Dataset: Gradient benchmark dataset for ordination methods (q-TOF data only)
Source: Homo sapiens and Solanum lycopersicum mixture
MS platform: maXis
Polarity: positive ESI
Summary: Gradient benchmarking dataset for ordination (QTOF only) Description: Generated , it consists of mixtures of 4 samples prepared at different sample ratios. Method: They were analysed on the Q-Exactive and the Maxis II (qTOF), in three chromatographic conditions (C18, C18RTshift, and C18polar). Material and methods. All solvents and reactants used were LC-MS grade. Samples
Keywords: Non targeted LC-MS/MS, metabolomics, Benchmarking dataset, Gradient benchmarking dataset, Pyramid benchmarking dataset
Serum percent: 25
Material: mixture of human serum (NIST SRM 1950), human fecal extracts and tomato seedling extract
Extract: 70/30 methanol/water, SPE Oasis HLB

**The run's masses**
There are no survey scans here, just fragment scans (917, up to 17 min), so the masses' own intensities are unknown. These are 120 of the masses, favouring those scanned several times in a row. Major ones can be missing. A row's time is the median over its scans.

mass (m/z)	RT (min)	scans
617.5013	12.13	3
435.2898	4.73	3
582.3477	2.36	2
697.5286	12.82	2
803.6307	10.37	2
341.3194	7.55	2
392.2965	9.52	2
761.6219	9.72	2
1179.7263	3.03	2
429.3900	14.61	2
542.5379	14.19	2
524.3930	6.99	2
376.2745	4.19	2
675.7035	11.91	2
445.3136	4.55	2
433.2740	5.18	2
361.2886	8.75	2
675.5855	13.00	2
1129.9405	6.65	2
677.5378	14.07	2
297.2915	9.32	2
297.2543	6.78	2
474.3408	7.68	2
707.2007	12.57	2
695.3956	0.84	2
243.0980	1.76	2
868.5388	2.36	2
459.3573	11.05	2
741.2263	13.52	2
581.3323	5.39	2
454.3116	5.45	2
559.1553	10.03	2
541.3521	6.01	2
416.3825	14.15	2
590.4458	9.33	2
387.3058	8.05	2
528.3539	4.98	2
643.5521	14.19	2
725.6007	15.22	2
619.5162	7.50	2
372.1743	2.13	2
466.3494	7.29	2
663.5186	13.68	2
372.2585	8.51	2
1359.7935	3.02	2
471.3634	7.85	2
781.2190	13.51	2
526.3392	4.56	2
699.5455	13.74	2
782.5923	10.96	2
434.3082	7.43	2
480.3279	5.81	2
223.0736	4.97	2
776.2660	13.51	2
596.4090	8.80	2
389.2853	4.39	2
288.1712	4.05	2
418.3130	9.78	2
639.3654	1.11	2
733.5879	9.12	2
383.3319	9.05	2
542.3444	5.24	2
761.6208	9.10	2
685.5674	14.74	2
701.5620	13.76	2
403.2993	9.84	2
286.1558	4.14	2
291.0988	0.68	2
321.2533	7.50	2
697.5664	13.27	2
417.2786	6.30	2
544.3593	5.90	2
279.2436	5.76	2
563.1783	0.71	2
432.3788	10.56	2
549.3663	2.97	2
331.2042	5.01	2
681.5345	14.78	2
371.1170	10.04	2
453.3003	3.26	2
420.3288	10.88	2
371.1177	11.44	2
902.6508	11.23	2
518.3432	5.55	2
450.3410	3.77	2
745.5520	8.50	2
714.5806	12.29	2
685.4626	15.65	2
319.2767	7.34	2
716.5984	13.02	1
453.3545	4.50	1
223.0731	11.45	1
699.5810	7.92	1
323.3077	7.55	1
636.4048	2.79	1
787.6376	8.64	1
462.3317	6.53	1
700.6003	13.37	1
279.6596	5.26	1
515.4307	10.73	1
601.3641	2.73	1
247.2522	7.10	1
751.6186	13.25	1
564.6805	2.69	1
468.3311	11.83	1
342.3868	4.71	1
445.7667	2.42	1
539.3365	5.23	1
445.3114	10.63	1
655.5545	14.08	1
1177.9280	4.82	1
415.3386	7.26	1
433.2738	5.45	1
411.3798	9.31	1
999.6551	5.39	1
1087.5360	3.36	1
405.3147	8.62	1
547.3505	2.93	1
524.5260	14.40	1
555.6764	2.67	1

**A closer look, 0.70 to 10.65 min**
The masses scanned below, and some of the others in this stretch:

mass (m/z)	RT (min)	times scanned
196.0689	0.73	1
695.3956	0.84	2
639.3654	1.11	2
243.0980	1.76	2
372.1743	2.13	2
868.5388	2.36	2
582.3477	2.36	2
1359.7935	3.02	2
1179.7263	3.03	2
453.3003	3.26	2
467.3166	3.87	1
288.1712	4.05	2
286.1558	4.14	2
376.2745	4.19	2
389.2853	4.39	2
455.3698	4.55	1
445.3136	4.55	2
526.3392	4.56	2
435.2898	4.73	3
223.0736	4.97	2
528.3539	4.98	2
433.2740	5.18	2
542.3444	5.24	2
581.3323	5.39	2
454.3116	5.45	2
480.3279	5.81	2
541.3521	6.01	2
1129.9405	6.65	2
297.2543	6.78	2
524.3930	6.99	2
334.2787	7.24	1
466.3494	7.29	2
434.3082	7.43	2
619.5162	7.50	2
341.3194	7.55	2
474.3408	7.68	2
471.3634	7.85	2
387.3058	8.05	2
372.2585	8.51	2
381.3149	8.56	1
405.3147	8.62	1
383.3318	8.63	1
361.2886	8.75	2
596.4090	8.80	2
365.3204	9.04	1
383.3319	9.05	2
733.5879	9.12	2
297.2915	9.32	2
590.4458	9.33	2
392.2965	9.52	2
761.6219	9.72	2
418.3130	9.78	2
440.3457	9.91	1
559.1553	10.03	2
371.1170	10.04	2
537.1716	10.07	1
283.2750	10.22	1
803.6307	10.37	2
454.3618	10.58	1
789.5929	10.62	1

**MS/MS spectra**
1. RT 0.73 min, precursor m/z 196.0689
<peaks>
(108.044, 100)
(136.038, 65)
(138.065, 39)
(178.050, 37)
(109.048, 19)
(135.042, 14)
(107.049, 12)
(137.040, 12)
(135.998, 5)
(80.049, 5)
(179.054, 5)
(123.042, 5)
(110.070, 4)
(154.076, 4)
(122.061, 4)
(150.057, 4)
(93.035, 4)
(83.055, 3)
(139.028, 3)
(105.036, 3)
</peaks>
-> Best ion formula, uncertain: C8H10N3O3+. Confidence 0.69.
Assigned peaks:
80.049 = C5H6N+
107.049 = C7H7O+ (loss of CH3N3O2)
108.044 = C6H6NO+ (loss of C2H4N2O2)
110.070 = C5H8N3+ (loss of C3H2O3)
136.038 = C7H6NO2+ (loss of CH4N2O)
138.065 = C6H8N3O+ (loss of C2H2O2)
Candidates for C8H9N3O3 [M+H]+, with the chance of each:
NC(=O)NC(=O)c1cc(N)ccc1O (in silico): 13%
none of these: 87%

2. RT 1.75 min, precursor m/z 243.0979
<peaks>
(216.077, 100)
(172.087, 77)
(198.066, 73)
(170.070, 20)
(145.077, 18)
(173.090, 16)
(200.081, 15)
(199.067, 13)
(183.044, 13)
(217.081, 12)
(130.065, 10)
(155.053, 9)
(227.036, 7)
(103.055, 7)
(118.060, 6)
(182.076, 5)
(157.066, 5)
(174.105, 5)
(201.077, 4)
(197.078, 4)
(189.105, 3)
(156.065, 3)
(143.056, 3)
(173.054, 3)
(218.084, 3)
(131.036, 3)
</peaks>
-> Likely formula C11H10N6O ([M+H]+, ion C11H11N6O+). Confidence 0.71.
Assigned peaks:
145.077 = C9H9N2+ (loss of C2H2N4O)
170.070 = C10H8N3+ (loss of CH3N3O)
172.087 = C10H10N3+ (loss of CHN3O)
201.077 = C10H9N4O+ (loss of CH2N2)

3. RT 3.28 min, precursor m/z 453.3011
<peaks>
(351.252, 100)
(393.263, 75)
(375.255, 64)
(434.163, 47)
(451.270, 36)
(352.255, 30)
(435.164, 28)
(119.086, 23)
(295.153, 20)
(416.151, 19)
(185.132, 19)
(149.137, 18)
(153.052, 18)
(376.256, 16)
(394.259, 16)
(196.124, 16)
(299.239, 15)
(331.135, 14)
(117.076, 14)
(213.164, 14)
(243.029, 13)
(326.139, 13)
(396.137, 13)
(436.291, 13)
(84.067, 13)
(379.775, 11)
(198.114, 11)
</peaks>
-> Best ion formula, uncertain: C27H42NaO4+. This ion alone may not settle the call.

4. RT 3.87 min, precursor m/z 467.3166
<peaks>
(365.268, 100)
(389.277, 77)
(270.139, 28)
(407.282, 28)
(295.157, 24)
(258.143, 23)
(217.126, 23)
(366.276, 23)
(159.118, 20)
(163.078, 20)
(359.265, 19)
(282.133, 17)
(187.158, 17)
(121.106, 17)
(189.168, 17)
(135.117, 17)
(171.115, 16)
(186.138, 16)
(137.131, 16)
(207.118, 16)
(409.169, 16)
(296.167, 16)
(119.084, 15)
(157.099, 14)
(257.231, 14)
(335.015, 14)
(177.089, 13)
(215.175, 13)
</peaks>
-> Best ion formula, uncertain: C28H44NaO4+. This ion alone may not settle the call. Confidence 0.59.
Assigned peaks:
135.117 = C10H15+
159.118 = C12H15+
207.118 = C16H15+
389.277 = C26H38NaO+ (loss of C2H6O3)

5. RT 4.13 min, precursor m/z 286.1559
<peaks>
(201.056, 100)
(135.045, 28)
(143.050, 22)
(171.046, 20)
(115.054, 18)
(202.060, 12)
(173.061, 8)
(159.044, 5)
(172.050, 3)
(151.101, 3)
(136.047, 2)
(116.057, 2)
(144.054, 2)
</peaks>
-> Best ion formula, uncertain: C16H20N3O2+.

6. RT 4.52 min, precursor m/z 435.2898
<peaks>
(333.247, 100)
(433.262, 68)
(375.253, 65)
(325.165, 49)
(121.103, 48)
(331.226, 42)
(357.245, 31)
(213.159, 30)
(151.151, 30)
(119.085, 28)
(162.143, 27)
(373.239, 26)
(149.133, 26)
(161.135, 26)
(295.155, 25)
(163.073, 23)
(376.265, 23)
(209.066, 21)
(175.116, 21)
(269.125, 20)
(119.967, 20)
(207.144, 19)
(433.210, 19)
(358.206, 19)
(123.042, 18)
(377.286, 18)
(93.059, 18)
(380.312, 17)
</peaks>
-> Best ion formula, uncertain: C27H40NaO3+. This ion alone may not settle the call.

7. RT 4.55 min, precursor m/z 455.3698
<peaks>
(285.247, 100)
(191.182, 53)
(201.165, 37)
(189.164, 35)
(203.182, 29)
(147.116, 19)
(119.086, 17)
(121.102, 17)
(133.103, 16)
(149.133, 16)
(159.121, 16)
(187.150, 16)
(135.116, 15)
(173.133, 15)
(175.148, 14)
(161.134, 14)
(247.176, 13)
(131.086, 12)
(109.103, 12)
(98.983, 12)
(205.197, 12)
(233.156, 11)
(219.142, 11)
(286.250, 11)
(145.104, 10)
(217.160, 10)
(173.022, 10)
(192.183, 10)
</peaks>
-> Best ion formula, uncertain: C27H51O5+.

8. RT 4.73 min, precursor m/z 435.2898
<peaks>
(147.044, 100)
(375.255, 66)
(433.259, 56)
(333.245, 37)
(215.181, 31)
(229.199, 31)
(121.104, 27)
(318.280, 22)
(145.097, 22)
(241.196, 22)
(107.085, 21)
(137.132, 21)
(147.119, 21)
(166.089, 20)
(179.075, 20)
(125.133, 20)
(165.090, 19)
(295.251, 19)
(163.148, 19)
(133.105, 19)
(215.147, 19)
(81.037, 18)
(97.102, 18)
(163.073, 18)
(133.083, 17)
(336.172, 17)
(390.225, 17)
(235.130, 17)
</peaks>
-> Best ion formula, uncertain: C27H40NaO3+. This ion alone may not settle the call.

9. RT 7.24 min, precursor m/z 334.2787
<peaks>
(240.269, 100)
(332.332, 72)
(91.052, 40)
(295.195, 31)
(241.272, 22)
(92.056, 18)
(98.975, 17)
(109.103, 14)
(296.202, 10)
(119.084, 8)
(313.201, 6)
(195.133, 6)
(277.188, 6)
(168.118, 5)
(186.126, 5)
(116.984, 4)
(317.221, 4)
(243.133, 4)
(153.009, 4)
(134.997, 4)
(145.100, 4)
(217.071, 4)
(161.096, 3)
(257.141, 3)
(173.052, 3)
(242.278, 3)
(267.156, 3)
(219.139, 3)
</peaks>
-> Best ion formula, uncertain: C21H36NO2+. Much of the strong signal is not assigned to this ion.

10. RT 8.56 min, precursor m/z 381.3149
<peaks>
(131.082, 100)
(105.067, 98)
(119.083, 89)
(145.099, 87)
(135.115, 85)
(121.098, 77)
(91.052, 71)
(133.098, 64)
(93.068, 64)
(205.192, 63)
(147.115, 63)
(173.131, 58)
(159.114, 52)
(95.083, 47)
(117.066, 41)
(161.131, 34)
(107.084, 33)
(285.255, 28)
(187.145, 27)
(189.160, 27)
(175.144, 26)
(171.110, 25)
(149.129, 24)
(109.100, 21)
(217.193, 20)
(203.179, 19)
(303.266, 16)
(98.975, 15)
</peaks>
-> Best ion formula, uncertain: C27H41O+. This ion alone may not settle the call. Much of the strong signal is not assigned to this ion.

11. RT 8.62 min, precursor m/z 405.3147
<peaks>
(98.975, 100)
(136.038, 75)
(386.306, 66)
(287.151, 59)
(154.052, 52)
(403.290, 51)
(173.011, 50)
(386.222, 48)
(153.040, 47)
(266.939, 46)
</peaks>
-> Best ion formula, uncertain: C27H42NaO+. This ion alone may not settle the call.

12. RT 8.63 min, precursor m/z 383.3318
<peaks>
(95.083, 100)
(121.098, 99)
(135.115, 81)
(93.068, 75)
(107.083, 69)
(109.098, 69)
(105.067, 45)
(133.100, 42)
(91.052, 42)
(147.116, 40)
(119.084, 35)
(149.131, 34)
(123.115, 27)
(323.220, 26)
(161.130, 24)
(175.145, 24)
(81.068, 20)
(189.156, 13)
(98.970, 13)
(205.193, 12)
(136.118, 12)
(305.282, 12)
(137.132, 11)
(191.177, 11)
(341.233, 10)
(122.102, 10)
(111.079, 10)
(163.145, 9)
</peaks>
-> Best ion formula, uncertain: C27H43O+. Much of the strong signal is not assigned to this ion.

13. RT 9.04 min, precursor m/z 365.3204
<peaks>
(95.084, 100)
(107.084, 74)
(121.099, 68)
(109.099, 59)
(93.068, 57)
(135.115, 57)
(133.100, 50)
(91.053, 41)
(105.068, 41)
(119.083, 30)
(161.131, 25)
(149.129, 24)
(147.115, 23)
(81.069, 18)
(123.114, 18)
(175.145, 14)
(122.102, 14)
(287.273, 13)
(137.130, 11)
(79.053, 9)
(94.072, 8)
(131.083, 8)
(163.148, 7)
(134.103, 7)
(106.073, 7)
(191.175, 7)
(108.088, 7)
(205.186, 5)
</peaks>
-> Best ion formula, uncertain: C27H41+. This ion alone may not settle the call. Confidence 0.73.
Assigned peaks:
79.053 = C6H7+
81.069 = C6H9+
91.053 = C7H7+
93.068 = C7H9+
95.084 = C7H11+
109.099 = C8H13+
121.099 = C9H13+
133.100 = C10H13+
135.115 = C10H15+
147.115 = C11H15+
161.131 = C12H17+
163.148 = C12H19+
287.273 = C21H35+ (loss of C6H6)

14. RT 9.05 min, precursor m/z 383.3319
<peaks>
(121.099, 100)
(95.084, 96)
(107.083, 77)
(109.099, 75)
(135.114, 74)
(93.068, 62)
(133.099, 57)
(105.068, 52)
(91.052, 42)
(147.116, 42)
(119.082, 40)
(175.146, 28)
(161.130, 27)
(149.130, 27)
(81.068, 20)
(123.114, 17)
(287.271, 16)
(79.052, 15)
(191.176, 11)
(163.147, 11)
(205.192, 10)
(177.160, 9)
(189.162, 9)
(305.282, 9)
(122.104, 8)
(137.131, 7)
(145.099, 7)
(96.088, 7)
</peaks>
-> Composition C27H43O+; not identified further. Much of the strong signal is not assigned to this ion.

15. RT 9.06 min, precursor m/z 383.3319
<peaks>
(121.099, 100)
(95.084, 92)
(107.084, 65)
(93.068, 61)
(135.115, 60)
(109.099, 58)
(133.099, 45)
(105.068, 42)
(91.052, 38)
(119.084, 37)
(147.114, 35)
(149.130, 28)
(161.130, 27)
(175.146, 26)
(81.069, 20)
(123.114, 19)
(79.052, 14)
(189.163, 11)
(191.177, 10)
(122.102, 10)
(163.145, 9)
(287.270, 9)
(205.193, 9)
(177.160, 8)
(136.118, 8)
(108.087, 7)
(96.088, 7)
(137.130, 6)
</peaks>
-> Best ion formula, uncertain: C27H43O+. Much of the strong signal is not assigned to this ion.

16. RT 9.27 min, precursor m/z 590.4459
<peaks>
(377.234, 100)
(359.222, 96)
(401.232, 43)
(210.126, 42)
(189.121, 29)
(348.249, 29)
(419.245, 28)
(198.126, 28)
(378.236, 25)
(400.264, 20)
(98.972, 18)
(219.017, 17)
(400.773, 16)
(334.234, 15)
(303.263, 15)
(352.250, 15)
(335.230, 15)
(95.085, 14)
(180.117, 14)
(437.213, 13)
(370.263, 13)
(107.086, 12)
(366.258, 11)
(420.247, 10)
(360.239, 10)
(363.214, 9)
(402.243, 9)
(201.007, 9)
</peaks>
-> Best ion formula, uncertain: C33H61NNaO6+. This ion alone may not settle the call. Confidence 0.60.
Assigned peaks:
95.085 = C7H11+
107.086 = C8H11+
303.263 = C19H36NaO+
352.250 = C20H34NO4+
359.222 = C20H32NaO4+
363.214 = C19H32NaO5+
366.258 = C19H37NNaO4+
419.245 = C22H36NaO6+

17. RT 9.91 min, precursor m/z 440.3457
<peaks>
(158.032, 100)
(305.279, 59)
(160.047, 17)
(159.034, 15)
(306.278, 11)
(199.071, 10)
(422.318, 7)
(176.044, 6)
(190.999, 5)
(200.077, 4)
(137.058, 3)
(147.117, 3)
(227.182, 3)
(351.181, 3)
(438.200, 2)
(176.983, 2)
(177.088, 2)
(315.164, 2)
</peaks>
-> Best ion formula, uncertain: C27H47NNaO2+. This ion alone may not settle the call. Confidence 0.57.
Assigned peaks:
199.071 = C11H12NaO2+
305.279 = C19H38NaO+

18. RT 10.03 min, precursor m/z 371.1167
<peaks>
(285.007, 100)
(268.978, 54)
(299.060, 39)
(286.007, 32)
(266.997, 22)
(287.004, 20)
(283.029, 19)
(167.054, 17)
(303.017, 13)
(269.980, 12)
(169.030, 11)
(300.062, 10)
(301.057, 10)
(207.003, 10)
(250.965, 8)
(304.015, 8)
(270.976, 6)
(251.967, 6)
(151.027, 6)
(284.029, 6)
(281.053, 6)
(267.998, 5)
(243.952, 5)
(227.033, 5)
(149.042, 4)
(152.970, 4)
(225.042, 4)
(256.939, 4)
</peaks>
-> Reads as siloxane background ion. Confidence 0.95.

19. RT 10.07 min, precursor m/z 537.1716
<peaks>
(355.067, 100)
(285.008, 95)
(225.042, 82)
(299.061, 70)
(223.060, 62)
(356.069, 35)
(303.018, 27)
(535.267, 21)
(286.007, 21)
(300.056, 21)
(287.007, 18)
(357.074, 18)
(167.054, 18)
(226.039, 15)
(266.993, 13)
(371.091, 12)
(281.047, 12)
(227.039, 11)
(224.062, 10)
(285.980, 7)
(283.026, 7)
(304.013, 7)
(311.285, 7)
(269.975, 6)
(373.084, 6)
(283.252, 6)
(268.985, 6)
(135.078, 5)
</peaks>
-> Reads as siloxane background ion. Confidence 0.95.

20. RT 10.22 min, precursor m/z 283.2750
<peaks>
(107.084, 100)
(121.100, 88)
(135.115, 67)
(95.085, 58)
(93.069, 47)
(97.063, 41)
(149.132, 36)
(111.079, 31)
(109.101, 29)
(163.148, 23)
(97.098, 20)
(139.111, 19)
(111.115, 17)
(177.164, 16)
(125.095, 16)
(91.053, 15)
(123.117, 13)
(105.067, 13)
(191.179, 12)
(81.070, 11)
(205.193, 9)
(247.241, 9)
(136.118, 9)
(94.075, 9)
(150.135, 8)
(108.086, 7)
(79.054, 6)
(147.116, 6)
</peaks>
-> Best ion formula, uncertain: C17H35N2O+. This spectrum alone may not be enough to confirm it. Confidence 0.53.
Assigned peaks:
79.054 = C6H7+
81.070 = C6H9+
91.053 = C7H7+
93.069 = C7H9+
95.085 = C7H11+
97.063 = C6H9O+
107.084 = C8H11+
109.101 = C8H13+
111.079 = C7H11O+
111.115 = C8H15+
121.100 = C9H13+
123.117 = C9H15+
125.095 = C8H13O+
135.115 = C10H15+
139.111 = C9H15O+
147.116 = C11H15+
149.132 = C11H17+
191.179 = C14H23+
205.193 = C15H25+

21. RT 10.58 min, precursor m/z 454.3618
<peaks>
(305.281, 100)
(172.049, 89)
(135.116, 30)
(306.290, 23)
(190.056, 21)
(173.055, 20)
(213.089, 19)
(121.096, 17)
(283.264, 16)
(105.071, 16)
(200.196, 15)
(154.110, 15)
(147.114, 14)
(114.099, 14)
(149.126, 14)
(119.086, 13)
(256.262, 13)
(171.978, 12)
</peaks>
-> Best ion formula, uncertain: C28H49NNaO2+. This ion alone may not settle the call. Confidence 0.90.
Assigned peaks:
105.071 = C8H9+
119.086 = C9H11+
256.262 = C16H34NO+
283.264 = C18H35O2+

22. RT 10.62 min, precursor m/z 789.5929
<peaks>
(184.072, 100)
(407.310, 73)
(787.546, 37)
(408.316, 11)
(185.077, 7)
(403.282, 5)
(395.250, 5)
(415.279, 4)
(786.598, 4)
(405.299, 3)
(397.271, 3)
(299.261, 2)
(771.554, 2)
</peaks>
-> Tentatively the lipid SM 41:7;O2 (C46H81N2O6P, [M+H]+).

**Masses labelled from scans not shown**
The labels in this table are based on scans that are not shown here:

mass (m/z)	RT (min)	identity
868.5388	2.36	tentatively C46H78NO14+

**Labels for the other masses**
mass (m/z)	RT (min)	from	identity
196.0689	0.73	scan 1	tentatively C8H10N3O3+
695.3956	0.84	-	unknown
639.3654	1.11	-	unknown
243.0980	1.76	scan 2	probably C11H10N6O [M+H]+
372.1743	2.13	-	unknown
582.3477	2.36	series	probably a PEG-type polymer or detergent, one of a series 44.026 Da apart in neutral mass
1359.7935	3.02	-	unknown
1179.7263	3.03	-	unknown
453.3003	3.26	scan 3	tentatively C27H42NaO4+
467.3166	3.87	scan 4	tentatively C28H44NaO4+
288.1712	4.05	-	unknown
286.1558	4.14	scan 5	tentatively C16H20N3O2+
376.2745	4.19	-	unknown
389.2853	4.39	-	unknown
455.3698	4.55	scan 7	tentatively C27H51O5+
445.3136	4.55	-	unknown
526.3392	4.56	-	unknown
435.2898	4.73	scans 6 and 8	tentatively C27H40NaO3+
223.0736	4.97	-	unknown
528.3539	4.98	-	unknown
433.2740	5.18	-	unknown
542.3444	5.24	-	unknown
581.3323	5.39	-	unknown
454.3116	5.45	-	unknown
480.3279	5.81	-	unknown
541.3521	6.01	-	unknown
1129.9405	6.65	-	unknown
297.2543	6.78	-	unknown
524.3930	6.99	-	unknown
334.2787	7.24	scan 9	tentatively C21H36NO2+ (the spectrum may be mixed)
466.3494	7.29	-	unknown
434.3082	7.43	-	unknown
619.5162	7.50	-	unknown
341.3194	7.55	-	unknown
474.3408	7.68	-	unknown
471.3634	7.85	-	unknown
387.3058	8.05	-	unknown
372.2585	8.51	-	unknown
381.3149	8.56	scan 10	tentatively C27H41O+ (the spectrum may be mixed)
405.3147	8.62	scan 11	tentatively C27H42NaO+
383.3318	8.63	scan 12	tentatively C27H43O+ (the spectrum may be mixed)
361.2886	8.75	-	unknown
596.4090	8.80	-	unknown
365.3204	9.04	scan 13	tentatively C27H41+
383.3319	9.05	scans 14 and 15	probably C27H43O+ (the spectrum may be mixed)
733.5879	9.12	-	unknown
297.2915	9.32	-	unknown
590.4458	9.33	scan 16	tentatively C33H61NNaO6+
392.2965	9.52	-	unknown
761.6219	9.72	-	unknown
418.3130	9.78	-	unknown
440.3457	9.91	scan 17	tentatively C27H47NNaO2+
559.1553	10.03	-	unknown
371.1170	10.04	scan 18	probably a siloxane background ion
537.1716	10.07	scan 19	probably a siloxane background ion
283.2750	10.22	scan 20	tentatively C17H35N2O+
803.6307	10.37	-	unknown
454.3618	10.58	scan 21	tentatively C28H49NNaO2+
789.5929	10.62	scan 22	tentatively SM 41:7;O2, C46H81N2O6P [M+H]+